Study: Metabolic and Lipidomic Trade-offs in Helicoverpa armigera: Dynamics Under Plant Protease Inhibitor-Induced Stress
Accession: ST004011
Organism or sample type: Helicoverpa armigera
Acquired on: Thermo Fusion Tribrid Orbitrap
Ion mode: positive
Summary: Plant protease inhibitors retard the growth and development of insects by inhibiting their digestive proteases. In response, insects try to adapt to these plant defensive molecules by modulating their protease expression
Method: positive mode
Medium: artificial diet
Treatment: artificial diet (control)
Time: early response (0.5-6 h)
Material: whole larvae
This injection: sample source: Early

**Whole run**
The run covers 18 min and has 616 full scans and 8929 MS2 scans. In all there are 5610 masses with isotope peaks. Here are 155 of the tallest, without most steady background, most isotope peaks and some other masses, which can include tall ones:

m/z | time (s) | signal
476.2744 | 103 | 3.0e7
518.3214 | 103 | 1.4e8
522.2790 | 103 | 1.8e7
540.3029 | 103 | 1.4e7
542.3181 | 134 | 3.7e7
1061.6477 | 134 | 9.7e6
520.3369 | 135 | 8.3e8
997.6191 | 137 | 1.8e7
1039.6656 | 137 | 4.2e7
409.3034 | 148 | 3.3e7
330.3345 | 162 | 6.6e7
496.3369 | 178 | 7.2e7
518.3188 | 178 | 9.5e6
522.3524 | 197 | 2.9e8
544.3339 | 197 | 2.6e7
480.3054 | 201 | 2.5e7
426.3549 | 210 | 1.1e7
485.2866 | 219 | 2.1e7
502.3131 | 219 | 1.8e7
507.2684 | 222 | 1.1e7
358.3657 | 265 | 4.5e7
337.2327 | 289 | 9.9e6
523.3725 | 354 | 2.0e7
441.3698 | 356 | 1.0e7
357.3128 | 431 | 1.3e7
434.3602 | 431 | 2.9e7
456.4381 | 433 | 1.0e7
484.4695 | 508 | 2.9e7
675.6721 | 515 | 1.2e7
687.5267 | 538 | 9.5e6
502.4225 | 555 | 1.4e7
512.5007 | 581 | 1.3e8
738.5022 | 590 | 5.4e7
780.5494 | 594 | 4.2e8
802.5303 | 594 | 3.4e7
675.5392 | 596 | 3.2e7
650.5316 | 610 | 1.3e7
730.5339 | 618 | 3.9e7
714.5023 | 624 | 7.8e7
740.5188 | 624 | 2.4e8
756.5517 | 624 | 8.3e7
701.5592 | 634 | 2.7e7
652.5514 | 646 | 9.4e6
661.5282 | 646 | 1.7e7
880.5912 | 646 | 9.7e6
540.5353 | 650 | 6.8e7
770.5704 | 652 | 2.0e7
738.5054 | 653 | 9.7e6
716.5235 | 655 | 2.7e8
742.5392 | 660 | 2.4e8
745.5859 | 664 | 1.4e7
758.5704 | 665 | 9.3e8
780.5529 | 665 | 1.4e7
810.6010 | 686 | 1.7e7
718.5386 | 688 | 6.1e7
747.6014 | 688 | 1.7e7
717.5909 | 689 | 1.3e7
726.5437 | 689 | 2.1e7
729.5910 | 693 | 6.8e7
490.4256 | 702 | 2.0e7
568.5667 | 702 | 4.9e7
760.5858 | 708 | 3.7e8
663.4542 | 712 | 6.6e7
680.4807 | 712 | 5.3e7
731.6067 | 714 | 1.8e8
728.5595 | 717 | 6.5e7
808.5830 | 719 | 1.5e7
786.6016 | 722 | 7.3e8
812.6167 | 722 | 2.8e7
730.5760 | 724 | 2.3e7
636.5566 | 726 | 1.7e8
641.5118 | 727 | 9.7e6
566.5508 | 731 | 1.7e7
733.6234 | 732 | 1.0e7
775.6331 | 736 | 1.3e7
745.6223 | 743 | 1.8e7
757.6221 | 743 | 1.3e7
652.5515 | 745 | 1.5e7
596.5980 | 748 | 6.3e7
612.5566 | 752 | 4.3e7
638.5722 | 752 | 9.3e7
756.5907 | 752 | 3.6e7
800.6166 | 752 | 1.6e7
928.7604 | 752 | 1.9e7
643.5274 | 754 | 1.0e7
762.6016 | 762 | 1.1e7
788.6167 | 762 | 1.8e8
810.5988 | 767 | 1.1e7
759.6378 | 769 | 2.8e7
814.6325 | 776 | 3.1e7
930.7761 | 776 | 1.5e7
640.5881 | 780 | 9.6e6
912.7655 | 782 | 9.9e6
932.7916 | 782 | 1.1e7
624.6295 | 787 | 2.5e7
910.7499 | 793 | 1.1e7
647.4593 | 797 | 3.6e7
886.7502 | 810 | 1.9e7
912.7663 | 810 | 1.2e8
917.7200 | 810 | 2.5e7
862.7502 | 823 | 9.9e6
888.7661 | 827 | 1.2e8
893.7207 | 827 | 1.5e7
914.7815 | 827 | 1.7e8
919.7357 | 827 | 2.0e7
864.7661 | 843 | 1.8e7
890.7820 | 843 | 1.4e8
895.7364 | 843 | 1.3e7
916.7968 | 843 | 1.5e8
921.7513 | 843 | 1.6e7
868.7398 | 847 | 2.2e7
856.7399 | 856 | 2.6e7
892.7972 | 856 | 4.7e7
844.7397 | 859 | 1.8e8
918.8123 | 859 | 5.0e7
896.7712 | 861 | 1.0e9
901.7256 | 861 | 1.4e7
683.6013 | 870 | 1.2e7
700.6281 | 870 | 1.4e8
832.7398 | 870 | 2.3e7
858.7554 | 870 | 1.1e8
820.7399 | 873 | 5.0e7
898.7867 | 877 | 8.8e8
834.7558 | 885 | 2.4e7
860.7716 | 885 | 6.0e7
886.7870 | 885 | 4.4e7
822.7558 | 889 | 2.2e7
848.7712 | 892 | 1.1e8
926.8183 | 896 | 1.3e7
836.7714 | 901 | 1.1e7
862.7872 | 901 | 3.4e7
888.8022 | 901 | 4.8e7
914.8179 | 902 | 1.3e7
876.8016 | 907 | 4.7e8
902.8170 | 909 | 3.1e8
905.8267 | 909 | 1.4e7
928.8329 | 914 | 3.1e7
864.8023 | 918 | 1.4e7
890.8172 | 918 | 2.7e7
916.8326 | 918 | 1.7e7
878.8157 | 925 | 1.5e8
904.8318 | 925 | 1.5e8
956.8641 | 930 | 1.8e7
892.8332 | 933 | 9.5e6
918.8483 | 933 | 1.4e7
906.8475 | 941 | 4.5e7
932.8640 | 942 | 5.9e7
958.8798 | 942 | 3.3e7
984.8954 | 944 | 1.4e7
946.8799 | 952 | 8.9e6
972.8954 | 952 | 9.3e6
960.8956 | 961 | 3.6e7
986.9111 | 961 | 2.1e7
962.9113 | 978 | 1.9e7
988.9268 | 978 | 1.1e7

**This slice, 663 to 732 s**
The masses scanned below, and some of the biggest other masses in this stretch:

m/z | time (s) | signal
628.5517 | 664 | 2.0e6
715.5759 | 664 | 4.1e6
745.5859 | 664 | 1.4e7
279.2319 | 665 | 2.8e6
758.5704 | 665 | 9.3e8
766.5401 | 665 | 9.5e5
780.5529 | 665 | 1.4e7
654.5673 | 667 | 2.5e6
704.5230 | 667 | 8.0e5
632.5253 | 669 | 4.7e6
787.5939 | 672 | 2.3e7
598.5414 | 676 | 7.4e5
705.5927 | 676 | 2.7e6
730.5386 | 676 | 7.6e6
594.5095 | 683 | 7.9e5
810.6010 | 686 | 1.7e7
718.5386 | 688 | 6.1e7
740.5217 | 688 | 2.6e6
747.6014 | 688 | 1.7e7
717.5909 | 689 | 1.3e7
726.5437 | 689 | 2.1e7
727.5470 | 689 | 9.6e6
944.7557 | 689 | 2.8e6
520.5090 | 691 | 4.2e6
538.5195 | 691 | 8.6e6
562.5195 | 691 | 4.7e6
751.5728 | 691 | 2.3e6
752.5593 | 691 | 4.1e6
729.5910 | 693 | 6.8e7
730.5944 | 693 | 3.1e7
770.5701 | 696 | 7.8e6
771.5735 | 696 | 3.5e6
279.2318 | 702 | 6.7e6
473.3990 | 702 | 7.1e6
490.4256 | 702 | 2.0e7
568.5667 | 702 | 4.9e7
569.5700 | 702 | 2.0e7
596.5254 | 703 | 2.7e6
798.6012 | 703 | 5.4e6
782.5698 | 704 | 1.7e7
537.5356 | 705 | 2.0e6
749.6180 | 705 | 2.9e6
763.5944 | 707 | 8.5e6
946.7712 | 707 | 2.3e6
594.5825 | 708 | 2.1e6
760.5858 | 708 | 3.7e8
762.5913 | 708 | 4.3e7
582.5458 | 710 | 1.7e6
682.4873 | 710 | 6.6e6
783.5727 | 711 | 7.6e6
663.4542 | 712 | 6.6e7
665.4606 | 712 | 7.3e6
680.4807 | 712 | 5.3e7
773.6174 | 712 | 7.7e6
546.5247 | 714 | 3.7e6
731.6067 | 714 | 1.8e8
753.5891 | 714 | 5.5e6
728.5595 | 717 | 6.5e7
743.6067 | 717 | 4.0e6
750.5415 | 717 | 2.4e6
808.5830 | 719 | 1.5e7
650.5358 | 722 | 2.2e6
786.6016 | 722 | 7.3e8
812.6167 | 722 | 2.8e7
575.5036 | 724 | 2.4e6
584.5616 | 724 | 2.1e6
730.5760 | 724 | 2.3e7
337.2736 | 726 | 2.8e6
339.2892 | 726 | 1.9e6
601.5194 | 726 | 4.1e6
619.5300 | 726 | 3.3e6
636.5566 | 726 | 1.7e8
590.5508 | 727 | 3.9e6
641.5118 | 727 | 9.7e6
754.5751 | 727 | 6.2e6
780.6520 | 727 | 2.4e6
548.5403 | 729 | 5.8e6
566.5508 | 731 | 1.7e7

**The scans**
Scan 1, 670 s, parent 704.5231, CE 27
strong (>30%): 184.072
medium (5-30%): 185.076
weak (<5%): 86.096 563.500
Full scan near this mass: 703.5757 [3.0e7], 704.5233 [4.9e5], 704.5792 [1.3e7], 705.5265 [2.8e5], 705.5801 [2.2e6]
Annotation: Lipid PC 30:1 (C38H74NO8P, [M+H]+); chains and positions are not fixed. Confidence 0.99.
Assigned peaks: 184.072: C5H15NO4P+

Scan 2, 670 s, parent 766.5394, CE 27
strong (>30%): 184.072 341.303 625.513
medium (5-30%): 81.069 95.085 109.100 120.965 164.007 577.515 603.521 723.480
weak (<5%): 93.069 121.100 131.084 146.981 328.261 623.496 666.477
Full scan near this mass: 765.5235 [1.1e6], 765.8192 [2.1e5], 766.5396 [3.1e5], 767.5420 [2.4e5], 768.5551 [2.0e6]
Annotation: The ion is C43H77NO8P+.

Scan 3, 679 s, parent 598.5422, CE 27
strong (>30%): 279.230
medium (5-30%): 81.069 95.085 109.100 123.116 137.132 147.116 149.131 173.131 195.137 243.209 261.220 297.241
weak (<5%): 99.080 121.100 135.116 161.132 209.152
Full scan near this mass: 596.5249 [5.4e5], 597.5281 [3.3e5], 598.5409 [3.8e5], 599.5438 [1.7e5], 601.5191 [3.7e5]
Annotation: Ranked ion formulas (unconfirmed): C36H72NO5+, score 0.76. Top candidate: [M+NH4]+ of C36H68O5. Under C36H72NO5+: fragments: 297.241 C18H33O3+, 279.230 C18H31O2+, 261.220 C18H29O+, 243.209 C18H27+, 209.152 C13H21O2+, 195.137 C12H19O2+, 173.131 C13H17+, 161.132 C12H17+, 149.131 C11H17+, 147.116 C11H15+, 137.132 C10H17+, 135.116 C10H15+, 123.116 C9H15+, 121.100 C9H13+, 109.100 C8H13+, 99.080 C6H11O+, 95.085 C7H11+, 81.069 C6H9+.

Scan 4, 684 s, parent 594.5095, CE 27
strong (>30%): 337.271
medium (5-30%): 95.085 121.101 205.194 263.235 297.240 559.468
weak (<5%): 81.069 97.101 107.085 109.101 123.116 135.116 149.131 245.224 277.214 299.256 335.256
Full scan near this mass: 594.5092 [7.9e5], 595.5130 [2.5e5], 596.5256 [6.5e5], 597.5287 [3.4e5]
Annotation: Level 3: DG 15:1_18:2 | C36H64O5 | [M+NH4]+. Double-bond positions are not determined.
Assigned peaks: 559.468: C36H63O4+ | 337.271: C21H37O3+ | 297.240: C18H33O3+ | 263.235: C18H31O+ | 245.224: C18H29+ | 205.194: C15H25+ | 135.116: C10H15+ | 121.101: C9H13+ | 109.101: C8H13+ | 95.085: C7H11+

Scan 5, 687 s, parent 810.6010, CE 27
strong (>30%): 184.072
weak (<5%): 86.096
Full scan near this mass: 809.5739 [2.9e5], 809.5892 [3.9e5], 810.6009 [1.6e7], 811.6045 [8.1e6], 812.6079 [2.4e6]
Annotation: C46H85NO8P+; most likely C46H84NO8P as [M+H]+. No structure assigned. Confidence 0.96.
Assigned peaks: 184.072: C5H15NO4P+

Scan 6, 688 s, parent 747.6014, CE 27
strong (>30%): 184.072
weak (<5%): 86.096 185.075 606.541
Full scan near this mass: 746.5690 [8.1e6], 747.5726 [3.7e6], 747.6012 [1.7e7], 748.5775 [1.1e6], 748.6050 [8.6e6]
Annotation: The ion is C41H84N2O7P+. Another ion of the same compound would help confirm this. Confidence 0.92.
Assigned peaks: 184.072: C5H15NO4P+

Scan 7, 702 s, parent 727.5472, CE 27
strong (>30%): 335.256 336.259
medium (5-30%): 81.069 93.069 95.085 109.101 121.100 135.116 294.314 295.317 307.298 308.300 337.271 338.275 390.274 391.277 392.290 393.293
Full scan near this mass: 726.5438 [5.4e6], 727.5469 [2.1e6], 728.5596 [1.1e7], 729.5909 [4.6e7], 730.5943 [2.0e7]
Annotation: Probably PE O-36:4, C41H76NO7P, as [M+H]+. The selected precursor is its M+1 isotope peak. Confidence 0.88.

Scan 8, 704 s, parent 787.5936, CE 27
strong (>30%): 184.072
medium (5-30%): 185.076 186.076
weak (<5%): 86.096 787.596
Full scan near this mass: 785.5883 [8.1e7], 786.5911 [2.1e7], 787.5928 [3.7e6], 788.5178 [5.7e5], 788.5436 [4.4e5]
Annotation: A weak lead: PE 38:3, C43H80NO8P, [M+NH4]+. Another ion of the same compound would help confirm this. Confidence 0.57.
Assigned peaks: 787.596: C43H84N2O8P+ precursor | 184.072: C5H15NO4P+

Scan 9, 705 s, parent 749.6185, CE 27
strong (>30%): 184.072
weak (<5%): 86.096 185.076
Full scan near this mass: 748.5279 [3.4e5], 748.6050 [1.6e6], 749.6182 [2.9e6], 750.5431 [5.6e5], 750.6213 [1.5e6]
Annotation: Probably SM 36:0;O3, C41H85N2O7P, as [M+H]+. Confidence 0.81.
Assigned peaks: 184.072: C5H15NO4P+

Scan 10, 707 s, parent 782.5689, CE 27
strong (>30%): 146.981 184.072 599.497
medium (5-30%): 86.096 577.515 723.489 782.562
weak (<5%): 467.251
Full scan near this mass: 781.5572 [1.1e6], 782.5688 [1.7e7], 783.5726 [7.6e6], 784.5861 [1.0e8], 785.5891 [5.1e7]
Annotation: The ion is C42H82NNaO8P+. Confidence 0.97.
Assigned peaks: 782.562: C42H82NNaO8P+ precursor | 723.489: C39H73NaO8P+ | 146.981: C2H5NaO4P+ | 86.096: C5H12N+

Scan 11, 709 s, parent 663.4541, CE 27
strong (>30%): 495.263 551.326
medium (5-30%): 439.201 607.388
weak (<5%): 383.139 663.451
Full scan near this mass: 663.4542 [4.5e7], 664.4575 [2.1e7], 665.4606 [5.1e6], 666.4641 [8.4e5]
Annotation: C42H63O4P, seen as [M+H]+. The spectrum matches Tris(2,4-di-tert-butylphenyl)phosphate, C(C)(C)(C)c1ccc(OP(=O)(Oc2ccc(C(C)(C)C)cc2C(C)(C)C)Oc2ccc(C(C)(C)C)cc2C(C)(C)C)c(C(C)(C)C)c1 (MSI level 2). Stereochemistry is not determined.
Assigned peaks: 663.451: C42H64O4P+ precursor | 607.388: C38H56O4P+ | 551.326: C34H48O4P+ | 495.263: C30H40O4P+ | 439.201: C26H32O4P+ | 383.139: C22H24O4P+

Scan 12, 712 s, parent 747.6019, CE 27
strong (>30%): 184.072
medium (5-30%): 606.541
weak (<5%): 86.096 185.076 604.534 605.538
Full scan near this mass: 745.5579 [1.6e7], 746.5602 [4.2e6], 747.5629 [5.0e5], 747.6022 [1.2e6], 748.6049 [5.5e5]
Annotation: Best ion formula, uncertain: C41H84N2O7P+. Another ion of the same compound would help confirm this. Confidence 0.68.
Assigned peaks: 606.541: C38H72NO4+ | 184.072: C5H15NO4P+

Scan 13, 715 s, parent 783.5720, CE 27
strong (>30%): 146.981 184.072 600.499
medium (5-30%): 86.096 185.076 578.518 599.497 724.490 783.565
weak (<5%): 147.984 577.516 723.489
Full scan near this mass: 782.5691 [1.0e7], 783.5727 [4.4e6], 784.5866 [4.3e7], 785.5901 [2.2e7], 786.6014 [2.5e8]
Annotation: Losses from the precursor: C3H9N to 724.490. Small ions: 86.096 C5H12N+.

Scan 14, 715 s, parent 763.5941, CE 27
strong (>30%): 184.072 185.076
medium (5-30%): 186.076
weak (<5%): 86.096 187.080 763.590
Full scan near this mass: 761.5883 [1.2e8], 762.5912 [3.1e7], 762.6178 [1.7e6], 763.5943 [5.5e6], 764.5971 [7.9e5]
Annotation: Best ion formula, uncertain: C41H84N2O8P+. Confidence 0.68.
Assigned peaks: 763.590: C41H84N2O8P+ precursor | 184.072: C5H15NO4P+

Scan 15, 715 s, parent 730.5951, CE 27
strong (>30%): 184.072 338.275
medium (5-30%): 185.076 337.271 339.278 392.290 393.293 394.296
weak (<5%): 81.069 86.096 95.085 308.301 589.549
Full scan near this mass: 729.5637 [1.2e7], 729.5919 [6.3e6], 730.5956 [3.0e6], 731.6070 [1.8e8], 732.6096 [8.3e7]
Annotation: Probably SM 36:2;O2, C41H81N2O6P, as [M+H]+. The selected precursor is its M+1 isotope peak. Confidence 0.90.

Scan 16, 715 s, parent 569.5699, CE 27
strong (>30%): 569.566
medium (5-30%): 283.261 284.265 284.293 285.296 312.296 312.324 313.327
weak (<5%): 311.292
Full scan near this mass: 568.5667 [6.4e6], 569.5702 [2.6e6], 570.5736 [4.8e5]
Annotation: The ion is C36H74NO3+. The selected precursor is its M+1 isotope peak.

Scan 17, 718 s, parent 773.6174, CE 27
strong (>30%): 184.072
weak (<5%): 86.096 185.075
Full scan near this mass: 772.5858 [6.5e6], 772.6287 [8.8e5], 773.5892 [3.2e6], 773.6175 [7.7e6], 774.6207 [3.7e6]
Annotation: Probably SM 38:2;O3, C43H85N2O7P, as [M+H]+. Confidence 0.87.
Assigned peaks: 184.072: C5H15NO4P+

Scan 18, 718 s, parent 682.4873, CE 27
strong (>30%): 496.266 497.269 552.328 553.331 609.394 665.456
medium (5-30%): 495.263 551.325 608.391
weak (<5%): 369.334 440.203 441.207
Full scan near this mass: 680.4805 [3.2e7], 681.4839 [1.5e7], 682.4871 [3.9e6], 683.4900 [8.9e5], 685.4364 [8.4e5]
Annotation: Best ion formula, uncertain: C42H67NO4P+. Confidence 0.85. Likely class: Organic phosphoric acids and derivatives. The selected precursor is its M+2 isotope peak.

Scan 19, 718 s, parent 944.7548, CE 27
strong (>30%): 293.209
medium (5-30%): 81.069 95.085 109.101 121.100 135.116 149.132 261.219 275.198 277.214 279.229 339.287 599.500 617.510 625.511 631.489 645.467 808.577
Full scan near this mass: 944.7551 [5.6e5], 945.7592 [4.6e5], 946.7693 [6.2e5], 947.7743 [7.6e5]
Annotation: C57H102NO9+; most likely C57H98O9 as [M+NH4]+. No structure assigned. Confidence 0.77.
Assigned peaks: 645.467: C39H65O7+ | 631.489: C39H67O6+ | 625.511: C41H69O4+ | 617.510: C39H69O5+ | 599.500: C39H67O4+ | 339.287: C21H39O3+ | 293.209: C18H29O3+ | 279.229: C18H31O2+ | 277.214: C18H29O2+ | 275.198: C18H27O2+ | 261.219: C18H29O+ | 149.132: C11H17+ | 135.116: C10H15+ | 121.100: C9H13+ | 109.101: C8H13+ | 95.085: C7H11+ | 81.069: C6H9+

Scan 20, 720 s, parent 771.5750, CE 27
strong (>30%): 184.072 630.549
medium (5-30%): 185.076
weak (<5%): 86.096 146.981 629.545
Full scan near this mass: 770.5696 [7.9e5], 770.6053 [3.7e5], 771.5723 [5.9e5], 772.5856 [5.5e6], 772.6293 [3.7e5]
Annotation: Best ion formula, uncertain: C43H81NO8P+. The selected precursor is its M+1 isotope peak. Confidence 0.72.

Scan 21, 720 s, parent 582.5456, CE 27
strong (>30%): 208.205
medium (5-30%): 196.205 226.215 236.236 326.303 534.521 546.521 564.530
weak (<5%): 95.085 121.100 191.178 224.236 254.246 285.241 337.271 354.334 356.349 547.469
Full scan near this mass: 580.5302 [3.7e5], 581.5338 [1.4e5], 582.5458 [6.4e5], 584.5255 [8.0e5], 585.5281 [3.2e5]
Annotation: A weak lead: Cer 36:1;O3, C36H71NO4, [M+H]+. Confidence 0.68.
Assigned peaks: 564.530: C36H70NO3+ | 546.521: C36H68NO2+ | 534.521: C35H68NO2+ | 354.334: C22H44NO2+ | 326.303: C20H40NO2+ | 236.236: C16H30N+ | 226.215: C14H28NO+ | 224.236: C15H30N+ | 208.205: C14H26N+ | 196.205: C13H26N+

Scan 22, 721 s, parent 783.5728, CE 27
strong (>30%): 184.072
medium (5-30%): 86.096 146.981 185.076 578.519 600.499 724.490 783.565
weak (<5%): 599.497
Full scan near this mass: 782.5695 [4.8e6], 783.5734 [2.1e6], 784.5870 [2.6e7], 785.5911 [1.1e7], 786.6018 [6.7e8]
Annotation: Losses from the precursor: C3H9N to 724.490. Small ions: 86.096 C5H12N+.

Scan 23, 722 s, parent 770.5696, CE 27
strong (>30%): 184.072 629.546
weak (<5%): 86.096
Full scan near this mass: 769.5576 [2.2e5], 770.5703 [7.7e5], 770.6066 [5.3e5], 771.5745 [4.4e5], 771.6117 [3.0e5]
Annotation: Best ion formula, uncertain: C43H81NO8P+. Confidence 0.81.
Assigned peaks: 629.546: C41H73O4+ | 184.072: C5H15NO4P+

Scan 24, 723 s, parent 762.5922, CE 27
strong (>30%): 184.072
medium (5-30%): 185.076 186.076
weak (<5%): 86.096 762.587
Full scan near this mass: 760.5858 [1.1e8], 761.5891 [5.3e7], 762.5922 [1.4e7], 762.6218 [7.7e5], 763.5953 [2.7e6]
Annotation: Probably PC 34:1, C42H82NO8P, as [M+H]+. The selected precursor is its M+2 isotope peak. Confidence 0.86.

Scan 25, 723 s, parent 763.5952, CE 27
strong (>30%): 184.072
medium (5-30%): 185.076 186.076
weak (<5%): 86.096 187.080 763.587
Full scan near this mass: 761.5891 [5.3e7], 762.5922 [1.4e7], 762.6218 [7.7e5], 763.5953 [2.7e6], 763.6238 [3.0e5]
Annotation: Best ion formula, uncertain: C41H84N2O8P+. Confidence 0.68.
Assigned peaks: 763.587: C41H84N2O8P+ precursor | 184.072: C5H15NO4P+

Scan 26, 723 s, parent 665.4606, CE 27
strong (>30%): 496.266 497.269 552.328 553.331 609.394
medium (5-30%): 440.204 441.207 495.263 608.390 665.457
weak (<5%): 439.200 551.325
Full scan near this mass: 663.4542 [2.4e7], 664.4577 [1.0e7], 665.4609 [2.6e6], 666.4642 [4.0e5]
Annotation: Best ion formula, uncertain: C42H64O4P+. The selected precursor is its M+2 isotope peak.

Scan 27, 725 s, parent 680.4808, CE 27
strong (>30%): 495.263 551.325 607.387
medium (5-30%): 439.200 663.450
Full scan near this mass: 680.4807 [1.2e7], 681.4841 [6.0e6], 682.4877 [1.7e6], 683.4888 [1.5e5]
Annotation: This mass peaks at the same time as that of scan 11, and the two masses fit one molecule, C42H63O4P, as [M+H]+ there and [M+NH4]+ here. [M+NH4]+ of C42H63O4P; probably Tris(2,4-di-tert-butylphenyl)phosphate, CC(C)(C)c1ccc(OP(=O)(Oc2ccc(C(C)(C)C)cc2C(C)(C)C)Oc2ccc(C(C)(C)C)cc2C(C)(C)C)c(C(C)(C)C)c1 or a near isomer. Confidence 0.76.
Candidates for C42H63O4P [M+NH4]+, with the chance of each: Tris(2,4-di-tert-butylphenyl)phosphate, CC(C)(C)c1ccc(OP(=O)(Oc2ccc(C(C)(C)C)cc2C(C)(C)C)Oc2ccc(C(C)(C)C)cc2C(C)(C)C)c(C(C)(C)C)c1: 0.36 | tris(3,5-ditert-butylphenyl) phosphate, CC(C)(C)c1cc(OP(=O)(Oc2cc(C(C)(C)C)cc(C(C)(C)C)c2)Oc2cc(C(C)(C)C)cc(C(C)(C)C)c2)cc(C(C)(C)C)c1: 0.04 | not listed: 0.60
Assigned peaks: 663.450: C42H64O4P+ | 607.387: C38H56O4P+ | 551.325: C34H48O4P+ | 495.263: C30H40O4P+ | 439.200: C26H32O4P+

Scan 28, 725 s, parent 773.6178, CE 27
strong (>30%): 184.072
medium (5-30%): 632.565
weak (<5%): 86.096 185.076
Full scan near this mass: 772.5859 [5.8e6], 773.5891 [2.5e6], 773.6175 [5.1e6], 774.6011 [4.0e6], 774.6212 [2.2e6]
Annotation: Probably SM 38:2;O3, C43H85N2O7P, as [M+H]+. Confidence 0.87.
Assigned peaks: 184.072: C5H15NO4P+

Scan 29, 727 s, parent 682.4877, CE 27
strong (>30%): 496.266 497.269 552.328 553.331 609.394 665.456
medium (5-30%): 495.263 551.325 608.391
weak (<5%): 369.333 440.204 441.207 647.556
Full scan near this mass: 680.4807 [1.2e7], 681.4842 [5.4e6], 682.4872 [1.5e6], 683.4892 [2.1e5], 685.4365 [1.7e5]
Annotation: Best ion formula, uncertain: C42H67NO4P+. The selected precursor is its M+2 isotope peak. Confidence 0.88.

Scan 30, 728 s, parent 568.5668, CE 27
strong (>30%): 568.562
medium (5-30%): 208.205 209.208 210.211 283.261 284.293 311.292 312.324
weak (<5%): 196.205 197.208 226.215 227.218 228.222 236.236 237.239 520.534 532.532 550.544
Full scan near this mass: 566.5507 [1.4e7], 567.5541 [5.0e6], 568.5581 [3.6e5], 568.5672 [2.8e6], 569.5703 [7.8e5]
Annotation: The ion is C36H74NO3+. A better scan would help confirm this. Confidence 0.97.
Assigned peaks: 568.562: C36H74NO3+ precursor | 312.324: C20H42NO+ | 311.292: C20H39O2+ | 284.293: C18H38NO+ | 283.261: C18H35O2+ | 236.236: C16H30N+ | 226.215: C14H28NO+ | 208.205: C14H26N+ | 196.205: C13H26N+

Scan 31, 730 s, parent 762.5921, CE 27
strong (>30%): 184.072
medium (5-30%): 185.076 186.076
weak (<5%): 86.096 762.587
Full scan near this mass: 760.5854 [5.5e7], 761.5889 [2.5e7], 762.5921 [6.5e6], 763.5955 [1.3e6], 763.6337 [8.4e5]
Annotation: Probably PC 34:1, C42H82NO8P, as [M+H]+. The selected precursor is its M+2 isotope peak. Confidence 0.87.

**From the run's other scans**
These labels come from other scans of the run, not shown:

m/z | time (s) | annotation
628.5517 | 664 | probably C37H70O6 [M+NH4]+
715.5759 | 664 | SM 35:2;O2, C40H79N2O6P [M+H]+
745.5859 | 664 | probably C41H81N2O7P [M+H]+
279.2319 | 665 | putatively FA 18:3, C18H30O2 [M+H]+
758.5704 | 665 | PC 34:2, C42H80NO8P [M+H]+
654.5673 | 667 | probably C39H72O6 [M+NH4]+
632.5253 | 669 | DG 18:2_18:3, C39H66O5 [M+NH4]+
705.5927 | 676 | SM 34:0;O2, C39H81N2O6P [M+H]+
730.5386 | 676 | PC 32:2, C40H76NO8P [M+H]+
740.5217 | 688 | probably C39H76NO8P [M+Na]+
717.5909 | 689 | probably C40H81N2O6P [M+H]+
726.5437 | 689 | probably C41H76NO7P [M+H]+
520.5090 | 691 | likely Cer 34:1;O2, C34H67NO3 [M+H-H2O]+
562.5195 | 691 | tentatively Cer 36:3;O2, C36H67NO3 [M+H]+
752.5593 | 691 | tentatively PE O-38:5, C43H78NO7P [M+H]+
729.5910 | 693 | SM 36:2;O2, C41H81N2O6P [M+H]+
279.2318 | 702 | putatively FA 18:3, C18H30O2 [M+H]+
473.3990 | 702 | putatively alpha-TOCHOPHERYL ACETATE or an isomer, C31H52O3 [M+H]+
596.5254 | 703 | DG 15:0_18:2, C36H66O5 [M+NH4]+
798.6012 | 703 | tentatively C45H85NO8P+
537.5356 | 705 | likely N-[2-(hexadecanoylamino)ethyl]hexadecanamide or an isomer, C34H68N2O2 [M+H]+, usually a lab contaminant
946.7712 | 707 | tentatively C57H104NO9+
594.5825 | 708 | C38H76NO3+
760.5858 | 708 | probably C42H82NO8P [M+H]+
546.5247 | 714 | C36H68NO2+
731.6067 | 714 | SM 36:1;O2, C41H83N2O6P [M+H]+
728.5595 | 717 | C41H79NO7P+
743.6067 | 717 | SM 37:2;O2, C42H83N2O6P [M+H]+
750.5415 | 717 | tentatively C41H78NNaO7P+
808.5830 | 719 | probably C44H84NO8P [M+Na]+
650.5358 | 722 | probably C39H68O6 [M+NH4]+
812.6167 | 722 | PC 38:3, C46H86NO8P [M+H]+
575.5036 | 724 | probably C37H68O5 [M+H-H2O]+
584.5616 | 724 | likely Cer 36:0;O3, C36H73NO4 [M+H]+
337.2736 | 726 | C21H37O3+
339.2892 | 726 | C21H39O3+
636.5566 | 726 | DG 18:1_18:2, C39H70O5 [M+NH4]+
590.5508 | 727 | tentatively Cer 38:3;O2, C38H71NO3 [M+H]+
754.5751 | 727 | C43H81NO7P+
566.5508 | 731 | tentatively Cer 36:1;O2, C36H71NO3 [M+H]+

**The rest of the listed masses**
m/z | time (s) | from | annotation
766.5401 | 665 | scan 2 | probably C43H77NO8P+
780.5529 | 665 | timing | probably [M+Na]+ of the molecule that gives 758.5704 (PC 34:2)
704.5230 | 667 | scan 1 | PC 30:1, C38H74NO8P [M+H]+
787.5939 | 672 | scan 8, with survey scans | probably an isotope peak of 784.5861, and not the ion that its scan alone suggests
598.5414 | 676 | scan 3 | unknown
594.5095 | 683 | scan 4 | DG 15:1_18:2, C36H64O5 [M+NH4]+
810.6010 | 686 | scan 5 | probably C46H84NO8P [M+H]+
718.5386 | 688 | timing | probably [M+H]+ of the molecule that gives 740.5217 (C39H76NO8P)
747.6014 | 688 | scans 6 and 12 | probably C41H84N2O7P+
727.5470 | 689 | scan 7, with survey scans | probably an isotope peak of 726.5437
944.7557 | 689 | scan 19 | probably C57H98O9 [M+NH4]+
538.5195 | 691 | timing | probably [M+H]+ of the molecule that gives 520.5090 (likely Cer 34:1;O2)
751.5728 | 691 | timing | probably [M+Na]+ of the molecule that gives 729.5910 (SM 36:2;O2)
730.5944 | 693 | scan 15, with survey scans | probably an isotope peak of 729.5910
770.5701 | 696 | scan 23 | tentatively C43H81NO8P+
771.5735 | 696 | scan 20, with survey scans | probably an isotope peak of 770.5701
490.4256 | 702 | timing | probably [M+NH4]+ of the molecule that gives 473.3990 (putatively alpha-TOCHOPHERYL ACETATE or an isomer)
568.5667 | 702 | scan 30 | probably C36H74NO3+
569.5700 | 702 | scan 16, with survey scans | probably an isotope peak of 568.5667
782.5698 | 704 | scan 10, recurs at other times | C42H82NNaO8P+ (perhaps background, or a peak's tail)
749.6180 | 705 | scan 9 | likely SM 36:0;O3, C41H85N2O7P [M+H]+
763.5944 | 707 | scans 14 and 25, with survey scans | probably an isotope peak of 760.5858, and not the ion that its scan alone suggests
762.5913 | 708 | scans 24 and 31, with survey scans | probably an isotope peak of 760.5858
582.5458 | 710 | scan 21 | tentatively Cer 36:1;O3, C36H71NO4 [M+H]+
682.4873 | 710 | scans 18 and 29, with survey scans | probably an isotope peak of 680.4807
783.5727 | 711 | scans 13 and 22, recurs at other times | unknown (perhaps background, or a peak's tail)
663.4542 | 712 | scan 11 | putatively Tris(2,4-di-tert-butylphenyl)phosphate, C42H63O4P [M+H]+, usually a lab contaminant
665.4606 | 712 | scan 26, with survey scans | probably an isotope peak of 663.4542
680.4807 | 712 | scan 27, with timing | probably [M+NH4]+ of the molecule that gives 663.4542 (putatively Tris(2,4-di-tert-butylphenyl)phosphate), usually a lab contaminant
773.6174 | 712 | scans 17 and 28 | likely SM 38:2;O3, C43H85N2O7P [M+H]+
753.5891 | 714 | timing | probably [M+Na]+ of the molecule that gives 731.6067 (SM 36:1;O2)
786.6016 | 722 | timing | probably [M+H]+ of the molecule that gives 808.5830 (C44H84NO8P)
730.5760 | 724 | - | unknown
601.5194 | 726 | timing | probably [M+H-H2O]+ of the molecule that gives 636.5566 (DG 18:1_18:2)
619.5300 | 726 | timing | probably [M+H]+ of the molecule that gives 636.5566 (DG 18:1_18:2)
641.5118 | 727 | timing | probably [M+Na]+ of the molecule that gives 636.5566 (DG 18:1_18:2)
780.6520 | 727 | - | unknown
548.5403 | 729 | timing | probably [M+H-H2O]+ of the molecule that gives 566.5508 (tentatively Cer 36:1;O2)

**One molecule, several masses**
- At 665 s, 2 masses probably come from one molecule, PC 34:2 (C42H80NO8P): 758.5704 [M+H]+ and 780.5529 [M+Na]+.
- At 688 s, 2 masses probably come from one molecule, C39H76NO8P: 740.5217 [M+Na]+ and 718.5386 [M+H]+.
- At 691 s, 2 masses probably come from one molecule, likely Cer 34:1;O2 (C34H67NO3): 520.5090 [M+H-H2O]+ and 538.5195 [M+H]+.
- At 693 s, 2 masses probably come from one molecule, SM 36:2;O2 (C41H81N2O6P): 729.5910 [M+H]+ and 751.5728 [M+Na]+.
- At 702 s, 2 masses probably come from one molecule, putatively alpha-TOCHOPHERYL ACETATE or an isomer (C31H52O3): 473.3990 [M+H]+ and 490.4256 [M+NH4]+.
- At 712 s, 2 masses probably come from one molecule, putatively Tris(2,4-di-tert-butylphenyl)phosphate (C42H63O4P), usually a lab contaminant: 663.4542 [M+H]+ and 680.4807 [M+NH4]+.
- At 714 s, 2 masses probably come from one molecule, SM 36:1;O2 (C41H83N2O6P): 731.6067 [M+H]+ and 753.5891 [M+Na]+.
- At 719 s, 2 masses probably come from one molecule, C44H84NO8P: 808.5830 [M+Na]+ and 786.6016 [M+H]+.
- At 726 s, 4 masses probably come from one molecule, DG 18:1_18:2 (C39H70O5): 636.5566 [M+NH4]+, 619.5300 [M+H]+, 641.5118 [M+Na]+ and 601.5194 [M+H-H2O]+.
- At 731 s, 2 masses probably come from one molecule, tentatively Cer 36:1;O2 (C36H71NO3): 566.5508 [M+H]+ and 548.5403 [M+H-H2O]+.